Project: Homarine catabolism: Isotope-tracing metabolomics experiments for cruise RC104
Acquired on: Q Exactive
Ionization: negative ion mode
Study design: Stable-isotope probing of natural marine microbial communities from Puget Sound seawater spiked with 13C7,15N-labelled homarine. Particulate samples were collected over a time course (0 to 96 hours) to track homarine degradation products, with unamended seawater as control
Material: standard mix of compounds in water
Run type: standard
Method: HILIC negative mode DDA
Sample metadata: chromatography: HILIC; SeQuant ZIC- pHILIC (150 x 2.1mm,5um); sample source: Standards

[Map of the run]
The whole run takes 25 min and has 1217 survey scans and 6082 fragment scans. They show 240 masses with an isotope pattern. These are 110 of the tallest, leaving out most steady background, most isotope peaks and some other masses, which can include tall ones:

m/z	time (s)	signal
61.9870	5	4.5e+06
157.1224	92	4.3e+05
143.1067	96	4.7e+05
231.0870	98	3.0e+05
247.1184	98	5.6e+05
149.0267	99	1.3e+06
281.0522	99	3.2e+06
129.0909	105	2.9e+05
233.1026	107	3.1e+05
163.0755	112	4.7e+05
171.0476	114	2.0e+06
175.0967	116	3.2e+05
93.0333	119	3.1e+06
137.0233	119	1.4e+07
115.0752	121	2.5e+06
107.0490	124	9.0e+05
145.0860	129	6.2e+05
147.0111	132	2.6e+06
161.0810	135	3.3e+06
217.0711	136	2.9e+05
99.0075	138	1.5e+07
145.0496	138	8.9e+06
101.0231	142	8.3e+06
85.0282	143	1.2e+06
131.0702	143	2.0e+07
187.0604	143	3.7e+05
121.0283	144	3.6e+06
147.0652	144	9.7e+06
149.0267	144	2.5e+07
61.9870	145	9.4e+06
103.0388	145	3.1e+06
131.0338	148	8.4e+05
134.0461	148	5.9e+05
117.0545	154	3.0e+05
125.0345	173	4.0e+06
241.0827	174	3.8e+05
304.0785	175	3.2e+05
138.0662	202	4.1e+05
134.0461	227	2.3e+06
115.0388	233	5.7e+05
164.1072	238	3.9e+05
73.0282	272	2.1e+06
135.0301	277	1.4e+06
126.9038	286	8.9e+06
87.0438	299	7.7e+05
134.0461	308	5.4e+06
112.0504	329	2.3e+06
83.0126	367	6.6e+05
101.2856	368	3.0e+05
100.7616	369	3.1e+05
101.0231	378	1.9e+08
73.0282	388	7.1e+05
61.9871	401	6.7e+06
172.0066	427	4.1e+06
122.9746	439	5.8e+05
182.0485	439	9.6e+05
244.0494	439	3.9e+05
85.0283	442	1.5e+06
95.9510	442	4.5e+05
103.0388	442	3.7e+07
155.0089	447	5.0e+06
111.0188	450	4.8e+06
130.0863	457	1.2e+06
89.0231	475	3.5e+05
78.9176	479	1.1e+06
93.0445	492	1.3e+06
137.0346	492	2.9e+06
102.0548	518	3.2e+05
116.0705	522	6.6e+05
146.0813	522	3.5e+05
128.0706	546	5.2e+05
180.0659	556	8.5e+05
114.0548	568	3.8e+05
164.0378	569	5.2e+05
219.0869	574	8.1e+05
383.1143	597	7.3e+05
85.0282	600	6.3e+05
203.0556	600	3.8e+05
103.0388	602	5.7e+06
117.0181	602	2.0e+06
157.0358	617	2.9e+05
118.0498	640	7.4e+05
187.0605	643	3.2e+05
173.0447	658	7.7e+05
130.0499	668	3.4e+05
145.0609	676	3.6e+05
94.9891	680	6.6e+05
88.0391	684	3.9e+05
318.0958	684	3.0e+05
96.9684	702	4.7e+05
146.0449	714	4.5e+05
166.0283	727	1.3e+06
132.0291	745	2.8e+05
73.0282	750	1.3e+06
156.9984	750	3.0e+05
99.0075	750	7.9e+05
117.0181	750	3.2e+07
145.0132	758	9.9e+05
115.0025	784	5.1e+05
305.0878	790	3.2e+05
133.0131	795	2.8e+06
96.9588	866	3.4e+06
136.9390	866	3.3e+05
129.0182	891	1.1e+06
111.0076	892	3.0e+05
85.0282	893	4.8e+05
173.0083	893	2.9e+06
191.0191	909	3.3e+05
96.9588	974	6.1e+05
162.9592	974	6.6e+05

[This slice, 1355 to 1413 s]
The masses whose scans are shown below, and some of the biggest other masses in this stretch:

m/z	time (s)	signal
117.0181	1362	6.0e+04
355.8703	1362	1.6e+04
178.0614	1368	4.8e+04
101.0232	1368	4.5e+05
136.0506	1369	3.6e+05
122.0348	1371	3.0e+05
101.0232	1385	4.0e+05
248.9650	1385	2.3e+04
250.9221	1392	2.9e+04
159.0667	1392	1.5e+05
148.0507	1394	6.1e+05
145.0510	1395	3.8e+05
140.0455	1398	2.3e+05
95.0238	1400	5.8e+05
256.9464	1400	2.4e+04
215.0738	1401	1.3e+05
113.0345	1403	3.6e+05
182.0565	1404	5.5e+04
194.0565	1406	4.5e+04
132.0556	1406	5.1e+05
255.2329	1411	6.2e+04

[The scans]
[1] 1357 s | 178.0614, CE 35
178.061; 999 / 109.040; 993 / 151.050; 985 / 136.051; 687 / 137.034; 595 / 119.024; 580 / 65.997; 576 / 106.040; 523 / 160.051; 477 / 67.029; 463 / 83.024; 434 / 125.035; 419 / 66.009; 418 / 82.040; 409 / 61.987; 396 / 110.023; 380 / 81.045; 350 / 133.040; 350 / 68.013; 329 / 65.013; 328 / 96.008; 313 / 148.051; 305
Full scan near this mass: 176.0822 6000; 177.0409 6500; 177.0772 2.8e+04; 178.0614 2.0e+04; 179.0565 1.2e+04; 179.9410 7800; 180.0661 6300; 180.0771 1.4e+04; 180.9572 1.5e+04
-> Ion formula probably C8H8N3O2-. (p = 0.83).
Peak assignments: 65.013 C3HN2- | 65.997 C3NO- | 67.029 C3H3N2- | 68.013 C3H2NO- | 81.045 C4H5N2- | 82.040 C3H4N3- | 83.024 C3H3N2O- | 96.008 C4H2NO2- | 106.040 C5H4N3- | 109.040 C5H5N2O- | 110.023 C5H4NO2- | 125.035 C5H5N2O2- | 133.040 C7H5N2O- | 136.051 C6H6N3O- | 137.034 C6H5N2O2- | 148.051 C7H6N3O- | 151.050 C7H7N2O2- | 160.051 C8H6N3O- | 178.061 precursor

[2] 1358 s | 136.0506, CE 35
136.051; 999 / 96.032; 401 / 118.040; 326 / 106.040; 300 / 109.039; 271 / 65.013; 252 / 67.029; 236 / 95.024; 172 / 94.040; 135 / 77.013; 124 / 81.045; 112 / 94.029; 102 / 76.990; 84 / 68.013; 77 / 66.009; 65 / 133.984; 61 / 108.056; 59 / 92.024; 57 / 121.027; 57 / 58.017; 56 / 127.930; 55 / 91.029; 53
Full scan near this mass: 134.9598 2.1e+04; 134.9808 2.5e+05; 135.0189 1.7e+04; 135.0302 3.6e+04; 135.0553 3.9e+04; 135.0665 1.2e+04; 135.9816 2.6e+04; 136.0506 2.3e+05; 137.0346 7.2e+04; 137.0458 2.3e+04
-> Ion formula probably C6H6N3O-. May be an in-source fragment. (p = 0.77).
Peak assignments: 65.013 C3HN2- | 67.029 C3H3N2- | 68.013 C3H2NO- | 77.013 C4HN2- | 81.045 C4H5N2- | 91.029 C5H3N2- | 92.024 C4H2N3- | 94.029 C5H4NO- | 94.040 C4H4N3- | 95.024 C4H3N2O- | 106.040 C5H4N3- | 108.056 C5H6N3- | 109.039 C5H5N2O- | 118.040 C6H4N3- | 136.051 precursor

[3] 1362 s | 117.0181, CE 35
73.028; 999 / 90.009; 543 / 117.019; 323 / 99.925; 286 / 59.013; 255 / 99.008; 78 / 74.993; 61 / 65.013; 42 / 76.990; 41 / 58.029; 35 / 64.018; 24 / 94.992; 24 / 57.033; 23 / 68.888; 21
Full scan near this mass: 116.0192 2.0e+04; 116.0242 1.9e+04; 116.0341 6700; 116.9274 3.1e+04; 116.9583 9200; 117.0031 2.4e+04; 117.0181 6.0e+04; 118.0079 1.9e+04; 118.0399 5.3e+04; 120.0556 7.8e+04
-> Ion formula probably C4H5O4-. (p = 0.90) The spectrum may be mixed.
Peak assignments: 59.013 C2H3O2- | 73.028 C3H5O2- | 99.008 C4H3O3- | 117.019 precursor

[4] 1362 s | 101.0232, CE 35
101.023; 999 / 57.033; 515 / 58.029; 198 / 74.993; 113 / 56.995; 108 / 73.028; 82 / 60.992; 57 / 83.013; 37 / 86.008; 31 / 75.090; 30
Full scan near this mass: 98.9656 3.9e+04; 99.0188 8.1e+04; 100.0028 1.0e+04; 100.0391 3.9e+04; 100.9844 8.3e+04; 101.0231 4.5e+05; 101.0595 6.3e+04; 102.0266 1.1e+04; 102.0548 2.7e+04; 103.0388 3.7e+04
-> Composition C4H5O3-; not identified further. (p = 0.92).
Peak assignments: 57.033 C3H5O- | 60.992 CHO3- | 73.028 C3H5O2- | 83.013 C4H3O2- | 101.023 precursor

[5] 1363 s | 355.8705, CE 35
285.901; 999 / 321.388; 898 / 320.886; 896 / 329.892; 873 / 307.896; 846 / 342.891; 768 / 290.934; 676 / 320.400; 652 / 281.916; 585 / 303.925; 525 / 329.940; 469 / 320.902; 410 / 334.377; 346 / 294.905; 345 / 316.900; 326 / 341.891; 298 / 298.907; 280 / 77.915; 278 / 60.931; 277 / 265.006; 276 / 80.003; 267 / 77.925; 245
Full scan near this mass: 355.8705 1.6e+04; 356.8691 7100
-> Reads as inorganic or metal-containing ion. (p = 0.65)

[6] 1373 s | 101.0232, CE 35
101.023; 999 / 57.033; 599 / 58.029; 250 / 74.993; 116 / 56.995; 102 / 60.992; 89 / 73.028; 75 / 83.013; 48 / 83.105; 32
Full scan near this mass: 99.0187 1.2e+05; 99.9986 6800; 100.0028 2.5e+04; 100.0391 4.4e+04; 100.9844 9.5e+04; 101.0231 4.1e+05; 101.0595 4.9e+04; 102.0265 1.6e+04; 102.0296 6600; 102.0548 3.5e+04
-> Composition C4H5O3-; not identified further. (p = 0.92).
Peak assignments: 57.033 C3H5O- | 60.992 CHO3- | 73.028 C3H5O2- | 83.013 C4H3O2- | 101.023 precursor

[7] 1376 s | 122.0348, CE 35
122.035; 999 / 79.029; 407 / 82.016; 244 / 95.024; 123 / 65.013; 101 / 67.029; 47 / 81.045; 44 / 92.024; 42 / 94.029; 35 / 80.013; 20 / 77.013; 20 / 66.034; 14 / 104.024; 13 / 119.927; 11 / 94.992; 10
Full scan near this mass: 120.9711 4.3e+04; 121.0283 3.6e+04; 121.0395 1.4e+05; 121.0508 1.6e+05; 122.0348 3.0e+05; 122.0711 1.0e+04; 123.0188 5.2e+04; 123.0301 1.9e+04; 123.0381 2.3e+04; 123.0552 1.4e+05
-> The ion is best explained as C5H4N3O-.
Peak assignments: 65.013 C3HN2- | 67.029 C3H3N2- | 77.013 C4HN2- | 79.029 C4H3N2- | 80.013 C4H2NO- | 92.024 C4H2N3- | 95.024 C4H3N2O- | 122.035 precursor

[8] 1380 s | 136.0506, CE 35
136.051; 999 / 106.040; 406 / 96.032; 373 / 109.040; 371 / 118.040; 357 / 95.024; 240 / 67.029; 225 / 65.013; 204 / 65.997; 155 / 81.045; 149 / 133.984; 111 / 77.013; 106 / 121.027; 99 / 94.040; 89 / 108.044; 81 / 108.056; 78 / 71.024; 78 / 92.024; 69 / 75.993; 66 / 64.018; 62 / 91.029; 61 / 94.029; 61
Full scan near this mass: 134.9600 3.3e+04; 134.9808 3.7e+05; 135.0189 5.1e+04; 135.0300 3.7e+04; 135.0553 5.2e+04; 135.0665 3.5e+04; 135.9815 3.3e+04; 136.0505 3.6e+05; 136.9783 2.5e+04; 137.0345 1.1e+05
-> Ion formula probably C6H6N3O-. May be an in-source fragment. (p = 0.79).
Peak assignments: 64.018 C4H2N- | 65.013 C3HN2- | 65.997 C3NO- | 67.029 C3H3N2- | 71.024 C2H3N2O- | 77.013 C4HN2- | 81.045 C4H5N2- | 91.029 C5H3N2- | 92.024 C4H2N3- | 94.029 C5H4NO- | 94.040 C4H4N3- | 95.024 C4H3N2O- | 106.040 C5H4N3- | 108.056 C5H6N3- | 109.040 C5H5N2O- | 118.040 C6H4N3- | 136.051 precursor

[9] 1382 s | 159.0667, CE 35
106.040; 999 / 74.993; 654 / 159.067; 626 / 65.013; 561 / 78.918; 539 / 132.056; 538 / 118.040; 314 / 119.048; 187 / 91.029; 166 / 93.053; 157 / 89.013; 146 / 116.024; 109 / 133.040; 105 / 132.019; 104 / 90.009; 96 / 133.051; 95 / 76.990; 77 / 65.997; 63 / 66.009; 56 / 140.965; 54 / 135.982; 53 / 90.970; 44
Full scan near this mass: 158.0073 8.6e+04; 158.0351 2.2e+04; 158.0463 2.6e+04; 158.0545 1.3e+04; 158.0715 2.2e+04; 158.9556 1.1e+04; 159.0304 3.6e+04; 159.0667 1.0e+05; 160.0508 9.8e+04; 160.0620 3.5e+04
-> Likely formula C8H8N4 ([M-H]-, ion C8H7N4-). This scan alone may not settle the call. (p = 0.79).
Peak assignments: 65.013 C3HN2- | 90.009 C4N3- | 91.029 C5H3N2- | 106.040 C5H4N3- | 118.040 C6H4N3- | 132.056 C7H6N3- | 133.051 C6H5N4- | 159.067 precursor

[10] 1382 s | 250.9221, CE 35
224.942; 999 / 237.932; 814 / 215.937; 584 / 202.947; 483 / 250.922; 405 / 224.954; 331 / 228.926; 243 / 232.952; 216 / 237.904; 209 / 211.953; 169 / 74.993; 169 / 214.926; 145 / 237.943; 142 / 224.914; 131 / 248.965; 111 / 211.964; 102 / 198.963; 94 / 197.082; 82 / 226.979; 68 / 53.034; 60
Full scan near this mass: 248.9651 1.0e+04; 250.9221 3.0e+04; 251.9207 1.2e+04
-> Reads as inorganic or metal-containing ion. (p = 0.80)

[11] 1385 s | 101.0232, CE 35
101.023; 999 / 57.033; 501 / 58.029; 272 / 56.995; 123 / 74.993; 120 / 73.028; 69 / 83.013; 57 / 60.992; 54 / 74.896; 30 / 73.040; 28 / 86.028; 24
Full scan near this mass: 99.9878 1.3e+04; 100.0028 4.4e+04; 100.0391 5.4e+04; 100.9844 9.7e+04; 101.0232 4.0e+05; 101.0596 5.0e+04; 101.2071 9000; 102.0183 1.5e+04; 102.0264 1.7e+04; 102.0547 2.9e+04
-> Composition C4H5O3-; not identified further. (p = 0.91).
Peak assignments: 57.033 C3H5O- | 60.992 CHO3- | 73.028 C3H5O2- | 83.013 C4H3O2- | 101.023 precursor

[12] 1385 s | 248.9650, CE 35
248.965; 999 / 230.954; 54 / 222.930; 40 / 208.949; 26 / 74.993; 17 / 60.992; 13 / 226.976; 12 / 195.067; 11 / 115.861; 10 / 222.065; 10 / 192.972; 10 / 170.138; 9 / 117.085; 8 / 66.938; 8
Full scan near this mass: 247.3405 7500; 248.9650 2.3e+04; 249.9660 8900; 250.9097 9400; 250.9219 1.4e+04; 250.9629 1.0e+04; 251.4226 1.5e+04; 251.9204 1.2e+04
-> Reads as inorganic or metal-containing ion. (p = 0.80)

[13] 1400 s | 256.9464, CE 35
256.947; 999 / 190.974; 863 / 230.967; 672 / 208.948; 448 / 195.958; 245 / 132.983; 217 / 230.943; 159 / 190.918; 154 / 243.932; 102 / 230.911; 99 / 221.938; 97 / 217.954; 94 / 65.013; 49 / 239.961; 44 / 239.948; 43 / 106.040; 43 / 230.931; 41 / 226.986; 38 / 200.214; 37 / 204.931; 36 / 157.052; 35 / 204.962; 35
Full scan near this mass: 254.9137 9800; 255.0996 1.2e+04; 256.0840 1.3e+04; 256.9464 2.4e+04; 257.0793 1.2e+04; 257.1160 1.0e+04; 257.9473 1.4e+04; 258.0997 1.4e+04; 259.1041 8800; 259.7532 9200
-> Reads as inorganic or metal-containing ion. (p = 0.80)

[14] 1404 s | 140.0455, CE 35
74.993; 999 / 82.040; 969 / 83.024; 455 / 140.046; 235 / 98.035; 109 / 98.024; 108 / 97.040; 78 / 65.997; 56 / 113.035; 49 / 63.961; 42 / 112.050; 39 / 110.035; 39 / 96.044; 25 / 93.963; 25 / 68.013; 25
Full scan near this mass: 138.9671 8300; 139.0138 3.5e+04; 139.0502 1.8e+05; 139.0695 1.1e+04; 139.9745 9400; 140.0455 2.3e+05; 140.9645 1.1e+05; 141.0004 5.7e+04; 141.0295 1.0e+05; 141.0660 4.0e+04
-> Mass differences fit C2H2O to 98.035. Fragments with one fitting formula: 97.040 C4H5N2O-, 83.024 C3H3N2O-.

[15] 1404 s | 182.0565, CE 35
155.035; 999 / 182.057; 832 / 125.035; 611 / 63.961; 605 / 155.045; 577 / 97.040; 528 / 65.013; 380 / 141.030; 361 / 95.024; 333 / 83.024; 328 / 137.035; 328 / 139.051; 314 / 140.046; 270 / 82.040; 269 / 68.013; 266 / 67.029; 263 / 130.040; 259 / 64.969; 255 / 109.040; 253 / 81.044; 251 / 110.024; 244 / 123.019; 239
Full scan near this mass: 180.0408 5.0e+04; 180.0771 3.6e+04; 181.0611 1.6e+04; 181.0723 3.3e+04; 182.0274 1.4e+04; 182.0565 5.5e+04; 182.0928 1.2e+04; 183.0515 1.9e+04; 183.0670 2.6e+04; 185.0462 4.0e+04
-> Mass differences fit HCN to 155.045, C2H2O to 140.046, HNCO to 139.051, CH3NO to 137.035. Fragments with one fitting formula: 110.024 C5H4NO2-, 97.040 C4H5N2O-, 83.024 C3H3N2O-, 68.013 C3H2NO-, 67.029 C3H3N2-.

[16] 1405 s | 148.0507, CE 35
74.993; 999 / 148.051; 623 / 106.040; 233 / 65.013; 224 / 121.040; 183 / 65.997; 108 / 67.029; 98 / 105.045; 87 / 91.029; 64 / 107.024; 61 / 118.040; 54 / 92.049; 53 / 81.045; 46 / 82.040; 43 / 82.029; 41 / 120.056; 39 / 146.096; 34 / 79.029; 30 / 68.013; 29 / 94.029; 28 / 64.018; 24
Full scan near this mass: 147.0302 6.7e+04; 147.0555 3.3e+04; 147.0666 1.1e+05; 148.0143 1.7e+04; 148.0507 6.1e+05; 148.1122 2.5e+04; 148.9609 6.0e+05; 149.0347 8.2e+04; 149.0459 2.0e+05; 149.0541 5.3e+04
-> Mass differences fit HCN to 121.040, C2H2O to 106.040. Fragments with one fitting formula: 67.029 C3H3N2-.

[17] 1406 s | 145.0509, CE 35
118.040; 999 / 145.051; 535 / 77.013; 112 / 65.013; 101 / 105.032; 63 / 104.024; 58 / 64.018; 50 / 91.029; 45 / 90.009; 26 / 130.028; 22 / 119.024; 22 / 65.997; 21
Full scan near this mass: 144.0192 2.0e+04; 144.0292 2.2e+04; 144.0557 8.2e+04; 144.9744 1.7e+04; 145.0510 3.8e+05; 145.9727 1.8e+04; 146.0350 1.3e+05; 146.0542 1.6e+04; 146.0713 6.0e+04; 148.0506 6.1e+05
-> Likely formula C7H6N4 ([M-H]-, ion C7H5N4-). (p = 0.80).
Peak assignments: 64.018 C4H2N- | 65.013 C3HN2- | 77.013 C4HN2- | 91.029 C5H3N2- | 118.040 C6H4N3- | 145.051 precursor

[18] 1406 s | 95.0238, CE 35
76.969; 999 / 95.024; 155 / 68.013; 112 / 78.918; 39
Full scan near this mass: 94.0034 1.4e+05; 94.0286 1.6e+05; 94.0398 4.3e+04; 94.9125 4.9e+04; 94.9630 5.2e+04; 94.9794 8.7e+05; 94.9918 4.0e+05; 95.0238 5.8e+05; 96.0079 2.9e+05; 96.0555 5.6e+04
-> Fragments with one fitting formula: 68.013 C3H2NO-. The spectrum may be mixed.

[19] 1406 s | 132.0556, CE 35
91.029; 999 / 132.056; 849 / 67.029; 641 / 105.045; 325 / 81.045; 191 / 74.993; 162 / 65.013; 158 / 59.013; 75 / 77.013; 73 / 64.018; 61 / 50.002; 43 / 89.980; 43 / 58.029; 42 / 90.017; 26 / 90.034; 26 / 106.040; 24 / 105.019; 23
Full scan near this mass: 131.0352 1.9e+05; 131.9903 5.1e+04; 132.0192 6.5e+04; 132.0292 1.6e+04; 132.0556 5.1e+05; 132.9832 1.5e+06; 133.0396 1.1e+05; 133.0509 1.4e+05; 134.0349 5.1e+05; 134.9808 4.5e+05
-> Mass differences fit HCN to 105.045. Formula candidates: C7H6N3-, score 0.73. If right, neutral C7H7N3, [M-H]-. Assuming C7H6N3-: assigned ions: 105.045 C6H5N2-, 91.029 C5H3N2-, 77.013 C4HN2-, 67.029 C3H3N2-, 65.013 C3HN2-, 64.018 C4H2N-, 50.002 C3N-.

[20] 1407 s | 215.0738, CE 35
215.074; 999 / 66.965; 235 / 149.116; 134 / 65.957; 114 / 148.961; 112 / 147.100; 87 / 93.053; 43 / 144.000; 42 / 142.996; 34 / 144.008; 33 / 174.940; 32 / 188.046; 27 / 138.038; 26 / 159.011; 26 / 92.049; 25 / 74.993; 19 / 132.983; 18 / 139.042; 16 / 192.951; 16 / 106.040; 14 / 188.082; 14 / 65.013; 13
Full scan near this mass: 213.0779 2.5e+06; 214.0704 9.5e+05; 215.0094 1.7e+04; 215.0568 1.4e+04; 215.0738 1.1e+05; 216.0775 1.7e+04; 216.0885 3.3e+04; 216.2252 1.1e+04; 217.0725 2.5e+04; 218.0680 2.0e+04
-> Mass differences fit C4H8 to 159.011.

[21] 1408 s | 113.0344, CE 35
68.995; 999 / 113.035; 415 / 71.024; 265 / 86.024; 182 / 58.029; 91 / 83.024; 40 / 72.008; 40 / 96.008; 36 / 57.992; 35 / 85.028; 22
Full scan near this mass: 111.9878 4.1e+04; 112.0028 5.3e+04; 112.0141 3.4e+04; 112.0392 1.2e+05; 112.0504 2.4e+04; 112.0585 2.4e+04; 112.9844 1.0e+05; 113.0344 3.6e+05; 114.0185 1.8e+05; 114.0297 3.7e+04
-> Mass differences fit HCN to 86.024, C2H2O to 71.024. Fragments with one fitting formula: 86.024 C3H4NO2-, 71.024 C2H3N2O-, 58.029 C2H4NO-.

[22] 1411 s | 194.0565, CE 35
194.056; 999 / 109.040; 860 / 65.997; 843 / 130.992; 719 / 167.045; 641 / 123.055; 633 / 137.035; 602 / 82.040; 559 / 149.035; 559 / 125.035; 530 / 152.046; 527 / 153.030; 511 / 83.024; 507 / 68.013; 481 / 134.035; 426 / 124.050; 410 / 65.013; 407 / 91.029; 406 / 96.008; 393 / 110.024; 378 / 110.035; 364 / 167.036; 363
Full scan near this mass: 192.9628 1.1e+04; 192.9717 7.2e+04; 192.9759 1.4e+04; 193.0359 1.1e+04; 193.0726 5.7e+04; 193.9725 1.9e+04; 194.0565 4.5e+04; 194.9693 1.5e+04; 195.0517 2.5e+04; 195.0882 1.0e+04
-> Ion formula probably C8H8N3O3-. This scan alone may not settle the call. (p = 0.77).
Peak assignments: 65.013 C3HN2- | 65.997 C3NO- | 68.013 C3H2NO- | 82.040 C3H4N3- | 83.024 C3H3N2O- | 91.029 C5H3N2- | 96.008 C4H2NO2- | 109.040 C5H5N2O- | 110.024 C5H4NO2- | 110.035 C4H4N3O- | 123.055 C6H7N2O- | 124.050 C5H6N3O- | 125.035 C5H5N2O2- | 134.035 C6H4N3O- | 137.035 C6H5N2O2- | 149.035 C7H5N2O2- | 152.046 C6H6N3O2- | 153.030 C6H5N2O3- | 167.045 C7H7N2O3- | 194.056 precursor

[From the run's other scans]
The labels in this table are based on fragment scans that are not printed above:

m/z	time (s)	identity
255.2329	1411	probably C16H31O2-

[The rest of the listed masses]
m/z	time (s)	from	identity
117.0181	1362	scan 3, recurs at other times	tentatively C4H5O4- (the spectrum may be mixed) (perhaps background, or a peak's tail)
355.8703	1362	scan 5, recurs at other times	probably an inorganic or metal-containing ion (perhaps background, or a peak's tail)
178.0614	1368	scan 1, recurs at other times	tentatively C8H8N3O2- (perhaps background, or a peak's tail)
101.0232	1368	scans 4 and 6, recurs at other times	C4H5O3- (perhaps background, or a peak's tail)
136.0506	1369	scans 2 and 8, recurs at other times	tentatively C6H6N3O- (perhaps background, or a peak's tail)
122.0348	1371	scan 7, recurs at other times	C5H4N3O- (perhaps background, or a peak's tail)
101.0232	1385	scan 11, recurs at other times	C4H5O3- (perhaps background, or a peak's tail)
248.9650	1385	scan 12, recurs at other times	probably an inorganic or metal-containing ion (perhaps background, or a peak's tail)
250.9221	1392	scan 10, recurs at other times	probably an inorganic or metal-containing ion (perhaps background, or a peak's tail)
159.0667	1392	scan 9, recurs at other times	probably C8H8N4 [M-H]- (perhaps background, or a peak's tail)
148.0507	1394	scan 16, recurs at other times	unlabelled (perhaps background, or a peak's tail)
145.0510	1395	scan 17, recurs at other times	probably C7H6N4 [M-H]- (perhaps background, or a peak's tail)
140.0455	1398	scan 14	unlabelled
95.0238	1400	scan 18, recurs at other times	unlabelled (perhaps background, or a peak's tail)
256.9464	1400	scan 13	probably an inorganic or metal-containing ion
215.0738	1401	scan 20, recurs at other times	unlabelled (perhaps background, or a peak's tail)
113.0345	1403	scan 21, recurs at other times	unlabelled (perhaps background, or a peak's tail)
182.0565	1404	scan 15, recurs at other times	unlabelled (perhaps background, or a peak's tail)
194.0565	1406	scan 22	tentatively C8H8N3O3-
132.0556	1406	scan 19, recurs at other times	unlabelled (perhaps background, or a peak's tail)